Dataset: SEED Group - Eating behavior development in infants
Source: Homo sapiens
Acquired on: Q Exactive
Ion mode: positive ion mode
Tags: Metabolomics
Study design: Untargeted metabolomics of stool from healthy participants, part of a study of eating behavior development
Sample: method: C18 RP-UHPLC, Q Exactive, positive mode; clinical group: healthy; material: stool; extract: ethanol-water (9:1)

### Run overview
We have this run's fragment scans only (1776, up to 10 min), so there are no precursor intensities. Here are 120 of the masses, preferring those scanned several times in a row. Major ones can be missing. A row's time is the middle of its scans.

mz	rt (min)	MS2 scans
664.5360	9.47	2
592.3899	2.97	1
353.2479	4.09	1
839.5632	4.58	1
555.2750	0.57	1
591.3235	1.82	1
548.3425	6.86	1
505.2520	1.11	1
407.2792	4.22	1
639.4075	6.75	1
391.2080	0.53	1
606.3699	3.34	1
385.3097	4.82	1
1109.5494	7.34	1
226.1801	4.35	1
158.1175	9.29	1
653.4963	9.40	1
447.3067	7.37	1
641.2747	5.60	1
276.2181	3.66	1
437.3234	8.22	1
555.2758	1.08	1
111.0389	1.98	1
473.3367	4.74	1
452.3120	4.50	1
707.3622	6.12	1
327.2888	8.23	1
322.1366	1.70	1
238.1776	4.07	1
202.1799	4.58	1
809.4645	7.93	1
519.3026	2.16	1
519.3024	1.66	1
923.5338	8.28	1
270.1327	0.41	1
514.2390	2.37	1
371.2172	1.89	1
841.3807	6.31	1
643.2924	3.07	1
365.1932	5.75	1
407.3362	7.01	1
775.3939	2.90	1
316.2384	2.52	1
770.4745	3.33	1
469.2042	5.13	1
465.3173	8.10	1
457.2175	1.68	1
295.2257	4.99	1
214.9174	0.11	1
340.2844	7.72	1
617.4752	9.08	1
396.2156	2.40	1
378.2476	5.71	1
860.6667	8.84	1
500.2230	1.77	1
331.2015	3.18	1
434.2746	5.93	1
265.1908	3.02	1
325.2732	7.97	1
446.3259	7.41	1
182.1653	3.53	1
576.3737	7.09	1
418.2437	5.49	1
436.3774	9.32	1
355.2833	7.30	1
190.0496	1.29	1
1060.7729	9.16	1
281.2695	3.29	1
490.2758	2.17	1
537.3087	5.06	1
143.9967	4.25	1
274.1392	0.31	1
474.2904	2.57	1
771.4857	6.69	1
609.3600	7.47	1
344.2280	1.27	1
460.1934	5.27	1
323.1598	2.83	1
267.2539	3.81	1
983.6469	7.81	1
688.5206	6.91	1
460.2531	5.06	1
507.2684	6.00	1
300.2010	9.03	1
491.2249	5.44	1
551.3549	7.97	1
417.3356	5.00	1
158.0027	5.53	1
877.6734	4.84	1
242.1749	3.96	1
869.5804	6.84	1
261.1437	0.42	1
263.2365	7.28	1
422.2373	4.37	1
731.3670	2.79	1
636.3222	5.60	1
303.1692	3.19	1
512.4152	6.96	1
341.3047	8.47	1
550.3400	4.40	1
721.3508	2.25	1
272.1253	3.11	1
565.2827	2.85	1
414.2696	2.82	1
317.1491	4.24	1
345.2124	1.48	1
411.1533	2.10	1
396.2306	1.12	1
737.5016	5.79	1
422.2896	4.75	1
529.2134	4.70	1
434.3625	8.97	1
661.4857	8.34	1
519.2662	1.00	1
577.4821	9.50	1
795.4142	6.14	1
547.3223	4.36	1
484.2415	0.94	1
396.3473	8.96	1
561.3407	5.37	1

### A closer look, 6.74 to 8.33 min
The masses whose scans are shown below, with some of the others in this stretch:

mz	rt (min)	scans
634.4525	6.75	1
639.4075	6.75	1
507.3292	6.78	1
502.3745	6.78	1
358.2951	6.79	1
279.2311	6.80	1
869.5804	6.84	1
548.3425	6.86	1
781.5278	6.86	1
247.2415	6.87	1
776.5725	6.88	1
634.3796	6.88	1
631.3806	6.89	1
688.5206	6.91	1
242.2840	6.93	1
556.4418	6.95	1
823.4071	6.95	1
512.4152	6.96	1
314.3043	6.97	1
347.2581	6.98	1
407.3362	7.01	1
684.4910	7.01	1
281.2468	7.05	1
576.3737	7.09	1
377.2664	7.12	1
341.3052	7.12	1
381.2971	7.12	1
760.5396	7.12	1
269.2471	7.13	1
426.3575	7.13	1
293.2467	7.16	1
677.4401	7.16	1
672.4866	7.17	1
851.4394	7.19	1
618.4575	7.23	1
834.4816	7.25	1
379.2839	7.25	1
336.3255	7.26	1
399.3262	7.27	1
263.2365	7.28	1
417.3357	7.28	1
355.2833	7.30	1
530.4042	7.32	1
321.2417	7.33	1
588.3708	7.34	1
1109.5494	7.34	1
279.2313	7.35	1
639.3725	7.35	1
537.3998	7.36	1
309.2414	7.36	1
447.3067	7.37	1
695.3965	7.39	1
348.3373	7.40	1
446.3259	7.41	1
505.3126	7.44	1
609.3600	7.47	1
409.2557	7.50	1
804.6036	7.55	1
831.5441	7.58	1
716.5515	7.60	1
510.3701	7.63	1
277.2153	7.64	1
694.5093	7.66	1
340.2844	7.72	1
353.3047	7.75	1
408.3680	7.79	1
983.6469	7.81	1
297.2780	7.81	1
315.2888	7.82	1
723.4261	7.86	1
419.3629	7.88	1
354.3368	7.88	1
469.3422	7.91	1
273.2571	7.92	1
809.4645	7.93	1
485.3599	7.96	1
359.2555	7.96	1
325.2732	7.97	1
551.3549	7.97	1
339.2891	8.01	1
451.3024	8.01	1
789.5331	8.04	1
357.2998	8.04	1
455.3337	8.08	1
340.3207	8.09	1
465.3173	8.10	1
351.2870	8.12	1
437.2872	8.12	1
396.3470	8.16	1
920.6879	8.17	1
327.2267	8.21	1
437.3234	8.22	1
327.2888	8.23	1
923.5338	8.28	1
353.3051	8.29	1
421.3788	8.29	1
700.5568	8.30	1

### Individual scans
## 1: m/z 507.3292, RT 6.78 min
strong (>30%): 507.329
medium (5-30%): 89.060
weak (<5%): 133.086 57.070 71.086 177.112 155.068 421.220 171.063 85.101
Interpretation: Ion C27H48NaO7+, likely [M+Na]+ of C27H48O7; structure open. Confidence 0.96.
Assigned peaks: m/z 507.329 C27H48NaO7+ (precursor); m/z 421.220 C21H34NaO7+ loss of C6H14; m/z 171.063 C6H12NaO4+; m/z 155.068 C6H12NaO3+; m/z 85.101 C6H13+; m/z 71.086 C5H11+; m/z 57.070 C4H9+
Candidates for C27H48O7 [M+Na]+, with the chance of each: CCCCCCC(C)(C)c1ccc(OCCOCCOCCOCCOCCOCCO)cc1 (0.35); CCCCCCCCCc1ccc(OCCOCCOCCOCCOCCOCCO)cc1 (0.06); something else (0.59)

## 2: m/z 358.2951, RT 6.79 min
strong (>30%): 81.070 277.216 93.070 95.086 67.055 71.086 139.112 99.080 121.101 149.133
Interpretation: Tentative composition C20H40NO4+. Confidence 0.72.
Assigned peaks: m/z 277.216 C18H29O2+; m/z 149.133 C11H17+; m/z 139.112 C9H15O+; m/z 121.101 C9H13+; m/z 99.080 C6H11O+; m/z 95.086 C7H11+; m/z 93.070 C7H9+; m/z 81.070 C6H9+; m/z 71.086 C5H11+; m/z 67.055 C5H7+

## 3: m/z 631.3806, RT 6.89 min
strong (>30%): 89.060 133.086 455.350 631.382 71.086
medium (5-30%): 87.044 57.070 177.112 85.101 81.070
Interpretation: Ion C34H56NaO9+, likely [M+Na]+ of C34H56O9; structure open. Confidence 0.93.
Assigned peaks: m/z 631.382 C34H56NaO9+ (precursor); m/z 455.350 C28H48NaO3+ loss of C6H8O6; m/z 87.044 C4H7O2+; m/z 85.101 C6H13+; m/z 81.070 C6H9+; m/z 71.086 C5H11+; m/z 57.070 C4H9+

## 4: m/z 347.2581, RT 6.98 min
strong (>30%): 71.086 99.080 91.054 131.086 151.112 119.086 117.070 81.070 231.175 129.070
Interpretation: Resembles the [M+H-H2O]+ spectrum of FA 20:4;O (m/z 303.2319); the precursor differs by +C2H4O. Ion formula C22H35O3+. The formula is firmer than the structure.
Assigned peaks: m/z 151.112 C10H15O+ loss of C12H20O2; m/z 131.086 C10H11+; m/z 129.070 C10H9+; m/z 119.086 C9H11+; m/z 117.070 C9H9+; m/z 99.080 C6H11O+; m/z 91.054 C7H7+; m/z 81.070 C6H9+; m/z 71.086 C5H11+

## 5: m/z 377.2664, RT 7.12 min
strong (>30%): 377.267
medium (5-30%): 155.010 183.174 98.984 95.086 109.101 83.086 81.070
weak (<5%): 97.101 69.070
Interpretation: Tentative composition C21H38NaO4+. This ion alone may not settle the call. Confidence 0.61.
Assigned peaks: m/z 377.267 C21H38NaO4+ (precursor); m/z 183.174 C12H23O+ loss of C9H15NaO3; m/z 109.101 C8H13+; m/z 97.101 C7H13+; m/z 95.086 C7H11+; m/z 83.086 C6H11+; m/z 81.070 C6H9+; m/z 69.070 C5H9+

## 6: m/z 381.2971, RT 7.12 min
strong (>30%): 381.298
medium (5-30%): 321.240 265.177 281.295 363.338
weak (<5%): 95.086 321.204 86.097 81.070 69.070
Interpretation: Fragments with one fitting formula: 95.086 C7H11+, 86.097 C5H12N+, 81.070 C6H9+, 69.070 C5H9+. Commonly read as 86.097 (leucine or isoleucine immonium), though other structures fit.

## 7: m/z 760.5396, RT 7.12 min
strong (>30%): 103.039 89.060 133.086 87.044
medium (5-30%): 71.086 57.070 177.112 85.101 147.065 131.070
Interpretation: Tentatively CCCCCCCCCCCCCOCCOCCOCCOCCOCCOCCOCCOCCOCCOCCOCCOCC(=O)O or a related isomer (C37H74O14, [M+NH4]+). Confidence 0.56. Likely class: Carboxylic acids and derivatives.
Assigned peaks: m/z 177.112 C8H17O4+; m/z 147.065 C6H11O4+; m/z 133.086 C6H13O3+; m/z 131.070 C6H11O3+; m/z 103.039 C4H7O3+; m/z 89.060 C4H9O2+; m/z 87.044 C4H7O2+; m/z 85.101 C6H13+; m/z 71.086 C5H11+; m/z 57.070 C4H9+

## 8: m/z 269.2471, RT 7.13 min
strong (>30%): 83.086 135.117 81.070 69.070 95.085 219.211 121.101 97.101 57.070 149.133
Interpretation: The ion is C17H33O2+. Confidence 1.00. Likely class: Fatty Acyls.
Assigned peaks: m/z 219.211 C16H27+; m/z 135.117 C10H15+; m/z 121.101 C9H13+; m/z 97.101 C7H13+ loss of C10H20O2; m/z 95.085 C7H11+ loss of C10H22O2; m/z 83.086 C6H11+ loss of C11H22O2; m/z 81.070 C6H9+ loss of C11H24O2; m/z 69.070 C5H9+; m/z 57.070 C4H9+
Candidates for C17H34O3 [M+H-H2O]+, with the chance of each: methyl 7-hydroxyhexadecanoate, CCCCCCCCCC(O)CCCCCC(=O)OC (0.07); methyl 10-hydroxyhexadecanoate, CCCCCCC(O)CCCCCCCCC(=O)OC (0.07); methyl 8-hydroxyhexadecanoate, CCCCCCCCC(O)CCCCCCC(=O)OC (0.06); methyl 6-hydroxyhexadecanoate, CCCCCCCCCCC(O)CCCCC(=O)OC (0.05); methyl 9-hydroxyhexadecanoate, CCCCCCCC(O)CCCCCCCC(=O)OC (0.03); something else (0.72)

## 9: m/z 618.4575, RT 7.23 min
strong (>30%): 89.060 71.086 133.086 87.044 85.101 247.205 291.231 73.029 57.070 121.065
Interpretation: Ion C33H64NO9+, likely [M+NH4]+ of C33H60O9; structure open. Confidence 0.94.
Assigned peaks: m/z 291.231 C19H31O2+; m/z 247.205 C17H27O+; m/z 121.065 C8H9O+; m/z 87.044 C4H7O2+; m/z 85.101 C6H13+; m/z 73.029 C3H5O2+; m/z 71.086 C5H11+; m/z 57.070 C4H9+

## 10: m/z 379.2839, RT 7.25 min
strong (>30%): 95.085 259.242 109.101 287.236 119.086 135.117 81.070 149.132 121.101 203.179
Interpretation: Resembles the [M+H]+ spectrum of MG 18:3 (m/z 353.2686); the precursor differs by +C2H2. That gives C23H38O4 ([M+H]+). The formula is firmer than the structure.
Assigned peaks: m/z 287.236 C20H31O+ loss of C3H8O3; m/z 259.242 C19H31+ loss of C4H8O4; m/z 203.179 C15H23+ loss of C8H16O4; m/z 149.132 C11H17+; m/z 135.117 C10H15+; m/z 121.101 C9H13+; m/z 119.086 C9H11+; m/z 109.101 C8H13+; m/z 95.085 C7H11+; m/z 81.070 C6H9+

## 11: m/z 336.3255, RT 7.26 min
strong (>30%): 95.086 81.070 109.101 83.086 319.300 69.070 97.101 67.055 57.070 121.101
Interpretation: Ion C22H42NO+, likely [M+H]+ of C22H41NO; structure open. Confidence 0.93.
Assigned peaks: m/z 319.300 C22H39O+ loss of NH3; m/z 121.101 C9H13+; m/z 109.101 C8H13+; m/z 97.101 C7H13+; m/z 95.086 C7H11+; m/z 83.086 C6H11+; m/z 81.070 C6H9+; m/z 69.070 C5H9+; m/z 67.055 C5H7+; m/z 57.070 C4H9+

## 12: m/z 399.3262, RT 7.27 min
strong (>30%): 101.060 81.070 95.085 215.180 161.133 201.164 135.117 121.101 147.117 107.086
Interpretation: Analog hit: ChenoDeoxyCholic acid | CC(CCC(=O)O)C1CCC2C3C(O)CC4CC(O)CCC4(C)C3CCC12C | [M+H-2H2O]+ | delta +42.0470 | +C3H6. That gives C27H43O2+. The scaffold is a hypothesis.
Assigned peaks: m/z 215.180 C16H23+ loss of C11H20O2; m/z 201.164 C15H21+ loss of C12H22O2; m/z 161.133 C12H17+; m/z 147.117 C11H15+; m/z 135.117 C10H15+; m/z 121.101 C9H13+; m/z 107.086 C8H11+; m/z 101.060 C5H9O2+; m/z 95.085 C7H11+; m/z 81.070 C6H9+

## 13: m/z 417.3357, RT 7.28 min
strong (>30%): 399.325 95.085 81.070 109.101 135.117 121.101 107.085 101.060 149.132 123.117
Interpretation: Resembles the [M+H-H2O]+ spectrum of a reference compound (CCOC(=O)CCC(C)C1CCC2C3CCC4CC(O)CCC4(C)C3CC(O)C12C, m/z 403.3207); the precursor differs by +CH2. Ion formula C27H45O3+. Likely change: one more CH2 (methylated form or homolog). The scaffold is a hypothesis.
Assigned peaks: m/z 399.325 C27H43O2+ loss of H2O; m/z 149.132 C11H17+; m/z 135.117 C10H15+; m/z 123.117 C9H15+; m/z 121.101 C9H13+; m/z 109.101 C8H13+; m/z 107.085 C8H11+; m/z 101.060 C5H9O2+; m/z 95.085 C7H11+; m/z 81.070 C6H9+

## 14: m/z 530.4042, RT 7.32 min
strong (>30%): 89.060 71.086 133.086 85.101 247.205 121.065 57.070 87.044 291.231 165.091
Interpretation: Ion C29H56NO7+, likely [M+NH4]+ of C29H52O7; structure open. Confidence 0.98.
Assigned peaks: m/z 291.231 C19H31O2+; m/z 247.205 C17H27O+; m/z 165.091 C10H13O2+; m/z 121.065 C8H9O+; m/z 87.044 C4H7O2+; m/z 85.101 C6H13+; m/z 71.086 C5H11+; m/z 57.070 C4H9+
Candidates for C29H52O7 [M+NH4]+, with the chance of each: CCCCCCCCCc1ccc(OCCOCCOCCOCCOCCOCCOCC)cc1 (0.06); CCCCCCCCCCCc1ccc(OCCOCCOCCOCCOCCOCCO)cc1 (in silico) (0.05); something else (0.89)

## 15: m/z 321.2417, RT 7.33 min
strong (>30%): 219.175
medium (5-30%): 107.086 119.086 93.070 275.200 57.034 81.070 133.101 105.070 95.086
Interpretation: The ion is C20H33O3+. Confidence 1.00.
Assigned peaks: m/z 275.200 C18H27O2+ loss of C2H6O; m/z 219.175 C15H23O+ loss of C5H10O2; m/z 133.101 C10H13+ loss of C10H20O3; m/z 119.086 C9H11+; m/z 107.086 C8H11+; m/z 105.070 C8H9+; m/z 95.086 C7H11+; m/z 93.070 C7H9+; m/z 81.070 C6H9+; m/z 57.034 C3H5O+

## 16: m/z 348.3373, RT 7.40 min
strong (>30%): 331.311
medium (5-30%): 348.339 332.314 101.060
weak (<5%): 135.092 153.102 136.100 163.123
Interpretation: Tentative composition C22H42N3+. Confidence 0.74.
Assigned peaks: m/z 348.339 C22H42N3+ (precursor); m/z 331.311 C22H39N2+ loss of NH3; m/z 135.092 C8H11N2+

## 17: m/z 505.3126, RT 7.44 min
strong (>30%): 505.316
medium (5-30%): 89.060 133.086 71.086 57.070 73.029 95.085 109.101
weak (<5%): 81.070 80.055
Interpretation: The ion is C27H46NaO7+. This ion alone may not settle the call. Confidence 0.92.
Assigned peaks: m/z 505.316 C27H46NaO7+ (precursor); m/z 109.101 C8H13+; m/z 95.085 C7H11+; m/z 81.070 C6H9+; m/z 73.029 C3H5O2+; m/z 71.086 C5H11+; m/z 57.070 C4H9+

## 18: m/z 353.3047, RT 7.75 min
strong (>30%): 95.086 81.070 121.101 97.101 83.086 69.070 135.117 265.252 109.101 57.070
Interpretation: The ion is best explained as C22H41O3+.
Assigned peaks: m/z 265.252 C18H33O+ loss of C4H8O2; m/z 135.117 C10H15+; m/z 121.101 C9H13+; m/z 109.101 C8H13+; m/z 97.101 C7H13+; m/z 95.086 C7H11+; m/z 83.086 C6H11+; m/z 81.070 C6H9+; m/z 69.070 C5H9+; m/z 57.070 C4H9+

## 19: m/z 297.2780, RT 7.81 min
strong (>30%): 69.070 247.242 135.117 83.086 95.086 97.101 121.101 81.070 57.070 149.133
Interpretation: The ion is C19H37O2+. Confidence 1.00. Likely class: Fatty Acyls.
Assigned peaks: m/z 247.242 C18H31+; m/z 149.133 C11H17+; m/z 135.117 C10H15+; m/z 121.101 C9H13+; m/z 97.101 C7H13+; m/z 95.086 C7H11+; m/z 83.086 C6H11+; m/z 81.070 C6H9+; m/z 69.070 C5H9+; m/z 57.070 C4H9+

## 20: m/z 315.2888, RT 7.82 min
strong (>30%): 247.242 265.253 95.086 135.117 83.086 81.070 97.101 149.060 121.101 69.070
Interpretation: Ion C19H39O3+, likely [M+H]+ of C19H38O3; structure open. Confidence 0.96.
Assigned peaks: m/z 265.253 C18H33O+; m/z 247.242 C18H31+; m/z 135.117 C10H15+; m/z 121.101 C9H13+; m/z 97.101 C7H13+; m/z 95.086 C7H11+; m/z 83.086 C6H11+; m/z 81.070 C6H9+; m/z 69.070 C5H9+
Candidates for C19H38O3 [M+H]+, with the chance of each: methyl 8-hydroxyoctadecanoate, CCCCCCCCCCC(O)CCCCCCC(=O)OC (0.06); methyl (9R)-9-hydroxyoctadecanoate, CCCCCCCCCC(O)CCCCCCCC(=O)OC (0.04); methyl 13-hydroxyoctadecanoate, CCCCCC(O)CCCCCCCCCCCC(=O)OC (0.03); Octadecanoic acid, 7-hydroxy-, methyl ester, CCCCCCCCCCCC(O)CCCCCC(=O)OC (0.03); something else (0.84)

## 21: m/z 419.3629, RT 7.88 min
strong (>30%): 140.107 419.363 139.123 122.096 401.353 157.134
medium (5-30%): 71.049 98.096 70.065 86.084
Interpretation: Tentative composition C26H47N2O2+. Confidence 0.90.
Assigned peaks: m/z 419.363 C26H47N2O2+ (precursor); m/z 401.353 C26H45N2O+ loss of H2O; m/z 157.134 C8H17N2O+; m/z 140.107 C8H14NO+; m/z 139.123 C8H15N2+; m/z 122.096 C8H12N+; m/z 98.096 C6H12N+; m/z 71.049 C4H7O+; m/z 70.065 C4H8N+

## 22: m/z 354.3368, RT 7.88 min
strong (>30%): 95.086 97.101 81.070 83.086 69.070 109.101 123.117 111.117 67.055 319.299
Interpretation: The ion is C22H44NO2+. Confidence 1.00.
Assigned peaks: m/z 319.299 C22H39O+ loss of H2O + NH3; m/z 123.117 C9H15+; m/z 111.117 C8H15+; m/z 109.101 C8H13+; m/z 97.101 C7H13+; m/z 95.086 C7H11+; m/z 83.086 C6H11+; m/z 81.070 C6H9+; m/z 69.070 C5H9+; m/z 67.055 C5H7+

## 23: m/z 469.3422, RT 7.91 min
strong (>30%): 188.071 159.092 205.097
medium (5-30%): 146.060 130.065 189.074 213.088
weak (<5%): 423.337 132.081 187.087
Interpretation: Ion C29H45N2O3+, likely [M+H]+ of C29H44N2O3; structure open. Confidence 0.99. Likely class: Carboxylic acids and derivatives.
Assigned peaks: m/z 423.337 C28H43N2O+ loss of CH2O2; m/z 205.097 C11H13N2O2+; m/z 188.071 C11H10NO2+; m/z 159.092 C10H11N2+; m/z 146.060 C9H8NO+; m/z 130.065 C9H8N+

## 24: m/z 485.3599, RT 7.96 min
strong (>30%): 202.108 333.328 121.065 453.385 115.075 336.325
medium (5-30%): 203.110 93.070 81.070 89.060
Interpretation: Fragments with one fitting formula: 93.070 C7H9+, 89.060 C4H9O2+, 81.070 C6H9+.

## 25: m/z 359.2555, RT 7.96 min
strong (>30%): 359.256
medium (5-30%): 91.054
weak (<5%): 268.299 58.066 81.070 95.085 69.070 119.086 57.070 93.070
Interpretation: Tentative composition C21H36NaO3+. Confidence 0.63.
Assigned peaks: m/z 359.256 C21H36NaO3+ (precursor); m/z 119.086 C9H11+; m/z 95.085 C7H11+; m/z 93.070 C7H9+; m/z 91.054 C7H7+; m/z 81.070 C6H9+; m/z 69.070 C5H9+; m/z 57.070 C4H9+

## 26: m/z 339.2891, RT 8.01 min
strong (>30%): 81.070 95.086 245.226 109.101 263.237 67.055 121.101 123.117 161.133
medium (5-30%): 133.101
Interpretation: The ion is C21H39O3+. Confidence 1.00. Likely class: Glycerolipids.
Assigned peaks: m/z 263.237 C18H31O+ loss of C3H8O2; m/z 245.226 C18H29+; m/z 161.133 C12H17+; m/z 133.101 C10H13+; m/z 123.117 C9H15+; m/z 121.101 C9H13+; m/z 109.101 C8H13+; m/z 95.086 C7H11+; m/z 81.070 C6H9+; m/z 67.055 C5H7+

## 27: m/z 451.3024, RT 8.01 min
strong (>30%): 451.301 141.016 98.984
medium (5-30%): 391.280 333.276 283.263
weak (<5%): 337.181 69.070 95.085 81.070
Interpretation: Ion C24H44NaO6+, likely [M+Na]+ of C24H44O6; structure open. Confidence 0.95.
Assigned peaks: m/z 451.301 C24H44NaO6+ (precursor); m/z 391.280 C22H40NaO4+ loss of C2H4O2; m/z 333.276 C20H38NaO2+ loss of C4H6O4; m/z 283.263 C18H35O2+ loss of C6H9NaO4; m/z 141.016 C4H6NaO4+; m/z 95.085 C7H11+; m/z 81.070 C6H9+; m/z 69.070 C5H9+

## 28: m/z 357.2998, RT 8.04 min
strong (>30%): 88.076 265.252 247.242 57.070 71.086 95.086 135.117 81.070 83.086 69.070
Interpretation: Ion C21H41O4+, likely [M+H]+ of C21H40O4; structure open. Confidence 0.87. Likely class: Fatty Acyls.
Assigned peaks: m/z 265.252 C18H33O+ loss of C3H8O3; m/z 247.242 C18H31+; m/z 135.117 C10H15+; m/z 95.086 C7H11+; m/z 83.086 C6H11+; m/z 81.070 C6H9+; m/z 71.086 C5H11+; m/z 69.070 C5H9+; m/z 57.070 C4H9+

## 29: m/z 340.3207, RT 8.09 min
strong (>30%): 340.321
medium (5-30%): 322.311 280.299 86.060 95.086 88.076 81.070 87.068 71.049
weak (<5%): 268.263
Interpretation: The ion is C21H42NO2+. Confidence 0.95.
Assigned peaks: m/z 340.321 C21H42NO2+ (precursor); m/z 322.311 C21H40NO+ loss of H2O; m/z 280.299 C19H38N+ loss of C2H4O2; m/z 268.263 C17H34NO+ loss of C4H8O; m/z 95.086 C7H11+; m/z 88.076 C4H10NO+; m/z 86.060 C4H8NO+; m/z 81.070 C6H9+; m/z 71.049 C4H7O+

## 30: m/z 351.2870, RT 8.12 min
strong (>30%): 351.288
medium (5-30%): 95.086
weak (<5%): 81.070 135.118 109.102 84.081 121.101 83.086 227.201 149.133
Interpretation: Fragments with one fitting formula: 149.133 C11H17+, 135.118 C10H15+, 121.101 C9H13+, 109.102 C8H13+, 95.086 C7H11+, 84.081 C5H10N+, 83.086 C6H11+, 81.070 C6H9+. Commonly read as 84.081 (lysine or pipecolate immonium), though other structures fit.

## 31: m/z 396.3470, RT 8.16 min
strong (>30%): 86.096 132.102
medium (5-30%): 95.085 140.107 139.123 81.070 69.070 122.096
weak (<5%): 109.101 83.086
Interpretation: Lipid FA 18:1 amide of leucine (C24H45NO3, [M+H]+), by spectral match. Compound class: N-acyl amide.
Assigned peaks: m/z 132.102 C6H14NO2+; m/z 109.101 C8H13+; m/z 95.085 C7H11+; m/z 86.096 C5H12N+; m/z 83.086 C6H11+; m/z 81.070 C6H9+

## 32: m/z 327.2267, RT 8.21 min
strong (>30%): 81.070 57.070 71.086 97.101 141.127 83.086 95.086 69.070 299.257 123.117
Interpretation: Ranked ion formulas (unconfirmed): C17H31N2O4+ 0.36. Fragments with one fitting formula: 141.127 C9H17O+, 123.117 C9H15+, 97.101 C7H13+, 95.086 C7H11+, 83.086 C6H11+, 81.070 C6H9+, 71.086 C5H11+, 69.070 C5H9+, 57.070 C4H9+.

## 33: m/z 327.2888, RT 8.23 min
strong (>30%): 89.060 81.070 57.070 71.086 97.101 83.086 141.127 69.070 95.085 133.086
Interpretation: The ion is C20H39O3+. Confidence 1.00.
Assigned peaks: m/z 141.127 C9H17O+ loss of C11H22O2; m/z 97.101 C7H13+; m/z 95.085 C7H11+; m/z 83.086 C6H11+; m/z 81.070 C6H9+; m/z 71.086 C5H11+; m/z 69.070 C5H9+; m/z 57.070 C4H9+
Candidates for C20H38O3 [M+H]+, with the chance of each: ethyl 8-(3-octyloxiran-2-yl)octanoate, CCCCCCCCC1OC1CCCCCCCC(=O)OCC (0.05); something else (0.95)

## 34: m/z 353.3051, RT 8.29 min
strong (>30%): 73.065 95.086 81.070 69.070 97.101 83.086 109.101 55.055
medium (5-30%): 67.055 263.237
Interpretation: The ion is C22H41O3+. Confidence 1.00. Likely class: Fatty Acyls.
Assigned peaks: m/z 263.237 C18H31O+ loss of C4H10O2; m/z 109.101 C8H13+; m/z 97.101 C7H13+; m/z 95.086 C7H11+; m/z 83.086 C6H11+; m/z 81.070 C6H9+; m/z 73.065 C4H9O+; m/z 69.070 C5H9+; m/z 67.055 C5H7+; m/z 55.055 C4H7+

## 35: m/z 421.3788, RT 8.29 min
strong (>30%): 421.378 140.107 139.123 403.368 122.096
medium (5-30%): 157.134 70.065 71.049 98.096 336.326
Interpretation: The ion is best explained as C26H49N2O2+.
Assigned peaks: m/z 421.378 C26H49N2O2+ (precursor); m/z 403.368 C26H47N2O+ loss of H2O; m/z 336.326 C22H42NO+ loss of C4H7NO; m/z 157.134 C8H17N2O+; m/z 140.107 C8H14NO+; m/z 139.123 C8H15N2+; m/z 122.096 C8H12N+; m/z 98.096 C6H12N+; m/z 71.049 C4H7O+; m/z 70.065 C4H8N+

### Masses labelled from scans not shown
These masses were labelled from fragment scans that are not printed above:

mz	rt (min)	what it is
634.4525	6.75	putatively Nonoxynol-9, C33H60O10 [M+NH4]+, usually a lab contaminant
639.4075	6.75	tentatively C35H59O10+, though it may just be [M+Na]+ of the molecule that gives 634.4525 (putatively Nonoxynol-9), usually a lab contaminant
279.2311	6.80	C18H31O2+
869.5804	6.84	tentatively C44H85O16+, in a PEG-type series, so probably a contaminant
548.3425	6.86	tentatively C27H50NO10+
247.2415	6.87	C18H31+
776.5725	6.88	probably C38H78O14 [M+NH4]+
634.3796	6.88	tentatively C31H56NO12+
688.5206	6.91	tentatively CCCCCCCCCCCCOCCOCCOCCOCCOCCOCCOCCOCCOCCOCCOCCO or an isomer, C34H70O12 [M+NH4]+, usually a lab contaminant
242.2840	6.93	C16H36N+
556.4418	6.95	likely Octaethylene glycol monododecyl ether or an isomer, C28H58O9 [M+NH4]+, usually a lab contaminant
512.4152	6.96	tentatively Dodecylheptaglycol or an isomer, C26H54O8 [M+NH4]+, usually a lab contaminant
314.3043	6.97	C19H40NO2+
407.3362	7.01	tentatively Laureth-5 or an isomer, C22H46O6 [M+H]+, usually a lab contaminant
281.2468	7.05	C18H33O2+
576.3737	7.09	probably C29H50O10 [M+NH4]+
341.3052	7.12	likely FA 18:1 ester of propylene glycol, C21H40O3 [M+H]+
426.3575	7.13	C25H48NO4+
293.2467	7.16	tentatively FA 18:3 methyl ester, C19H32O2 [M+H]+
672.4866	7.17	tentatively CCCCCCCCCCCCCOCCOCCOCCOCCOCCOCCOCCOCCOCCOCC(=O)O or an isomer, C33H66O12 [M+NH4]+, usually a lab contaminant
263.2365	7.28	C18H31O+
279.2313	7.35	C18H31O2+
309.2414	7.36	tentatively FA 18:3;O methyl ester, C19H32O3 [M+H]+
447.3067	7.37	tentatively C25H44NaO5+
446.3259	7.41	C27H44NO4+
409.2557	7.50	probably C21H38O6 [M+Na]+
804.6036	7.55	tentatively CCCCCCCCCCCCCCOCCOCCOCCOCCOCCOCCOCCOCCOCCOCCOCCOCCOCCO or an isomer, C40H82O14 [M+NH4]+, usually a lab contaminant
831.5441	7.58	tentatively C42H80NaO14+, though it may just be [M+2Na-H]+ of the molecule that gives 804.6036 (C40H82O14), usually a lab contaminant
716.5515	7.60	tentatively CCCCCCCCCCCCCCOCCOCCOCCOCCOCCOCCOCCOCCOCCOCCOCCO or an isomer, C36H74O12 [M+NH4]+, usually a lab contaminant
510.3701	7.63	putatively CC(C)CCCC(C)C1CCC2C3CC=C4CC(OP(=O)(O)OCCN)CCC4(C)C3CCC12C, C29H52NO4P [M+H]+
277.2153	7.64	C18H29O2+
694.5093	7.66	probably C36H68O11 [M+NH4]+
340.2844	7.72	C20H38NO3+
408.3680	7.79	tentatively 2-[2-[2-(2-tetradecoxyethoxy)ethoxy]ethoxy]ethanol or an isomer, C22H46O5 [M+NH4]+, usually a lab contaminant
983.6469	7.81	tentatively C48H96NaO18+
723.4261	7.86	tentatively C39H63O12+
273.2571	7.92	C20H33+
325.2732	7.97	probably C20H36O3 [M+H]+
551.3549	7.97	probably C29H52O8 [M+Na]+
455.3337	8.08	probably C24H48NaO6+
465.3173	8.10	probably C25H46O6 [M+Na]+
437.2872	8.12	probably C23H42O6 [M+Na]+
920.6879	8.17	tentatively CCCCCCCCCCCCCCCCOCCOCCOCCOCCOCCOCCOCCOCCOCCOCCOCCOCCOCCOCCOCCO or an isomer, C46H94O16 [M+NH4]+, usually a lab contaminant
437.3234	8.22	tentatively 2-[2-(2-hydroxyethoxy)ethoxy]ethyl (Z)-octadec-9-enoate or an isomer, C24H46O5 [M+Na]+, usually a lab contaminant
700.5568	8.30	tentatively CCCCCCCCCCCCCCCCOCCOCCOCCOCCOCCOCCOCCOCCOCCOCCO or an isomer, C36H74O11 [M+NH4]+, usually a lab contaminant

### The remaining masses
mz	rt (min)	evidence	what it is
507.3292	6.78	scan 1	probably C27H48O7 [M+Na]+
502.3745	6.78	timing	probably [M+NH4]+ of the molecule that gives 507.3292 (C27H48O7)
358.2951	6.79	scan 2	tentatively C20H40NO4+
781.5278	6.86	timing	probably [M+Na]+ of the molecule that gives 776.5725 (C38H78O14)
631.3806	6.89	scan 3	probably C34H56O9 [M+Na]+
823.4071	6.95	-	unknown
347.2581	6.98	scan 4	C22H35O3+
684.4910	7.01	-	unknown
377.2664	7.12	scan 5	tentatively C21H38NaO4+
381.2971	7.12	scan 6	unknown
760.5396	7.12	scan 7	tentatively CCCCCCCCCCCCCOCCOCCOCCOCCOCCOCCOCCOCCOCCOCCOCCOCC(=O)O or an isomer, C37H74O14 [M+NH4]+, usually a lab contaminant
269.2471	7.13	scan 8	C17H33O2+
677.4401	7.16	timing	probably [M+Na]+ of the molecule that gives 672.4866 (C33H66O12), usually a lab contaminant
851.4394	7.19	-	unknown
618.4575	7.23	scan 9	probably C33H60O9 [M+NH4]+
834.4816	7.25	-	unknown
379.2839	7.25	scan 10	probably C23H38O4 [M+H]+
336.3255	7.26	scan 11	probably C22H41NO [M+H]+
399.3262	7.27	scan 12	C27H43O2+
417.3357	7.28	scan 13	C27H45O3+
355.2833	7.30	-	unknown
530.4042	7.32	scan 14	probably C29H52O7 [M+NH4]+
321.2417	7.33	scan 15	C20H33O3+
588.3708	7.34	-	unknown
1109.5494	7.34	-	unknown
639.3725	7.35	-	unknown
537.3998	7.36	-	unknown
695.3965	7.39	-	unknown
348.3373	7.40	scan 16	tentatively C22H42N3+
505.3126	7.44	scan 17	probably C27H46NaO7+
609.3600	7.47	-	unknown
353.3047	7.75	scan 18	C22H41O3+
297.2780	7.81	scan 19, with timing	probably [M+H-H2O]+ of the molecule that gives 315.2888 (C19H38O3)
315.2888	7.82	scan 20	probably C19H38O3 [M+H]+
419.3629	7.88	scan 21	tentatively C26H47N2O2+
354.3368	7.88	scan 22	C22H44NO2+
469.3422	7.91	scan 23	probably C29H44N2O3 [M+H]+
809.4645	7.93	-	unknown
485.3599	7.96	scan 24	unknown
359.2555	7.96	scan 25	tentatively C21H36NaO3+
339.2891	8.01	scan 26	C21H39O3+
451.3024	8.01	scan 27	probably C24H44O6 [M+Na]+
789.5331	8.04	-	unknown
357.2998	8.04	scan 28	probably C21H40O4 [M+H]+
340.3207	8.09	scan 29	C21H42NO2+
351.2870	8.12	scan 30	unknown
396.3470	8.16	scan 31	putatively FA 18:1 amide of leucine, C24H45NO3 [M+H]+
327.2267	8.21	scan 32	unknown
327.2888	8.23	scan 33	C20H39O3+
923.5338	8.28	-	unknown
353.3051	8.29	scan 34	C22H41O3+
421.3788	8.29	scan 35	C26H49N2O2+

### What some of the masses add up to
- At 6.78 min, 2 masses probably come from one molecule, C27H48O7: 507.3292 [M+Na]+ and 502.3745 [M+NH4]+.
- At 6.88 min, 2 masses probably come from one molecule, C38H78O14: 776.5725 [M+NH4]+ and 781.5278 [M+Na]+.
- At 7.17 min, 2 masses probably come from one molecule, tentatively CCCCCCCCCCCCCOCCOCCOCCOCCOCCOCCOCCOCCOCCOCC(=O)O or an isomer (C33H66O12), usually a lab contaminant: 672.4866 [M+NH4]+ and 677.4401 [M+Na]+.
- At 7.82 min, 2 masses probably come from one molecule, C19H38O3: 315.2888 [M+H]+ and 297.2780 [M+H-H2O]+.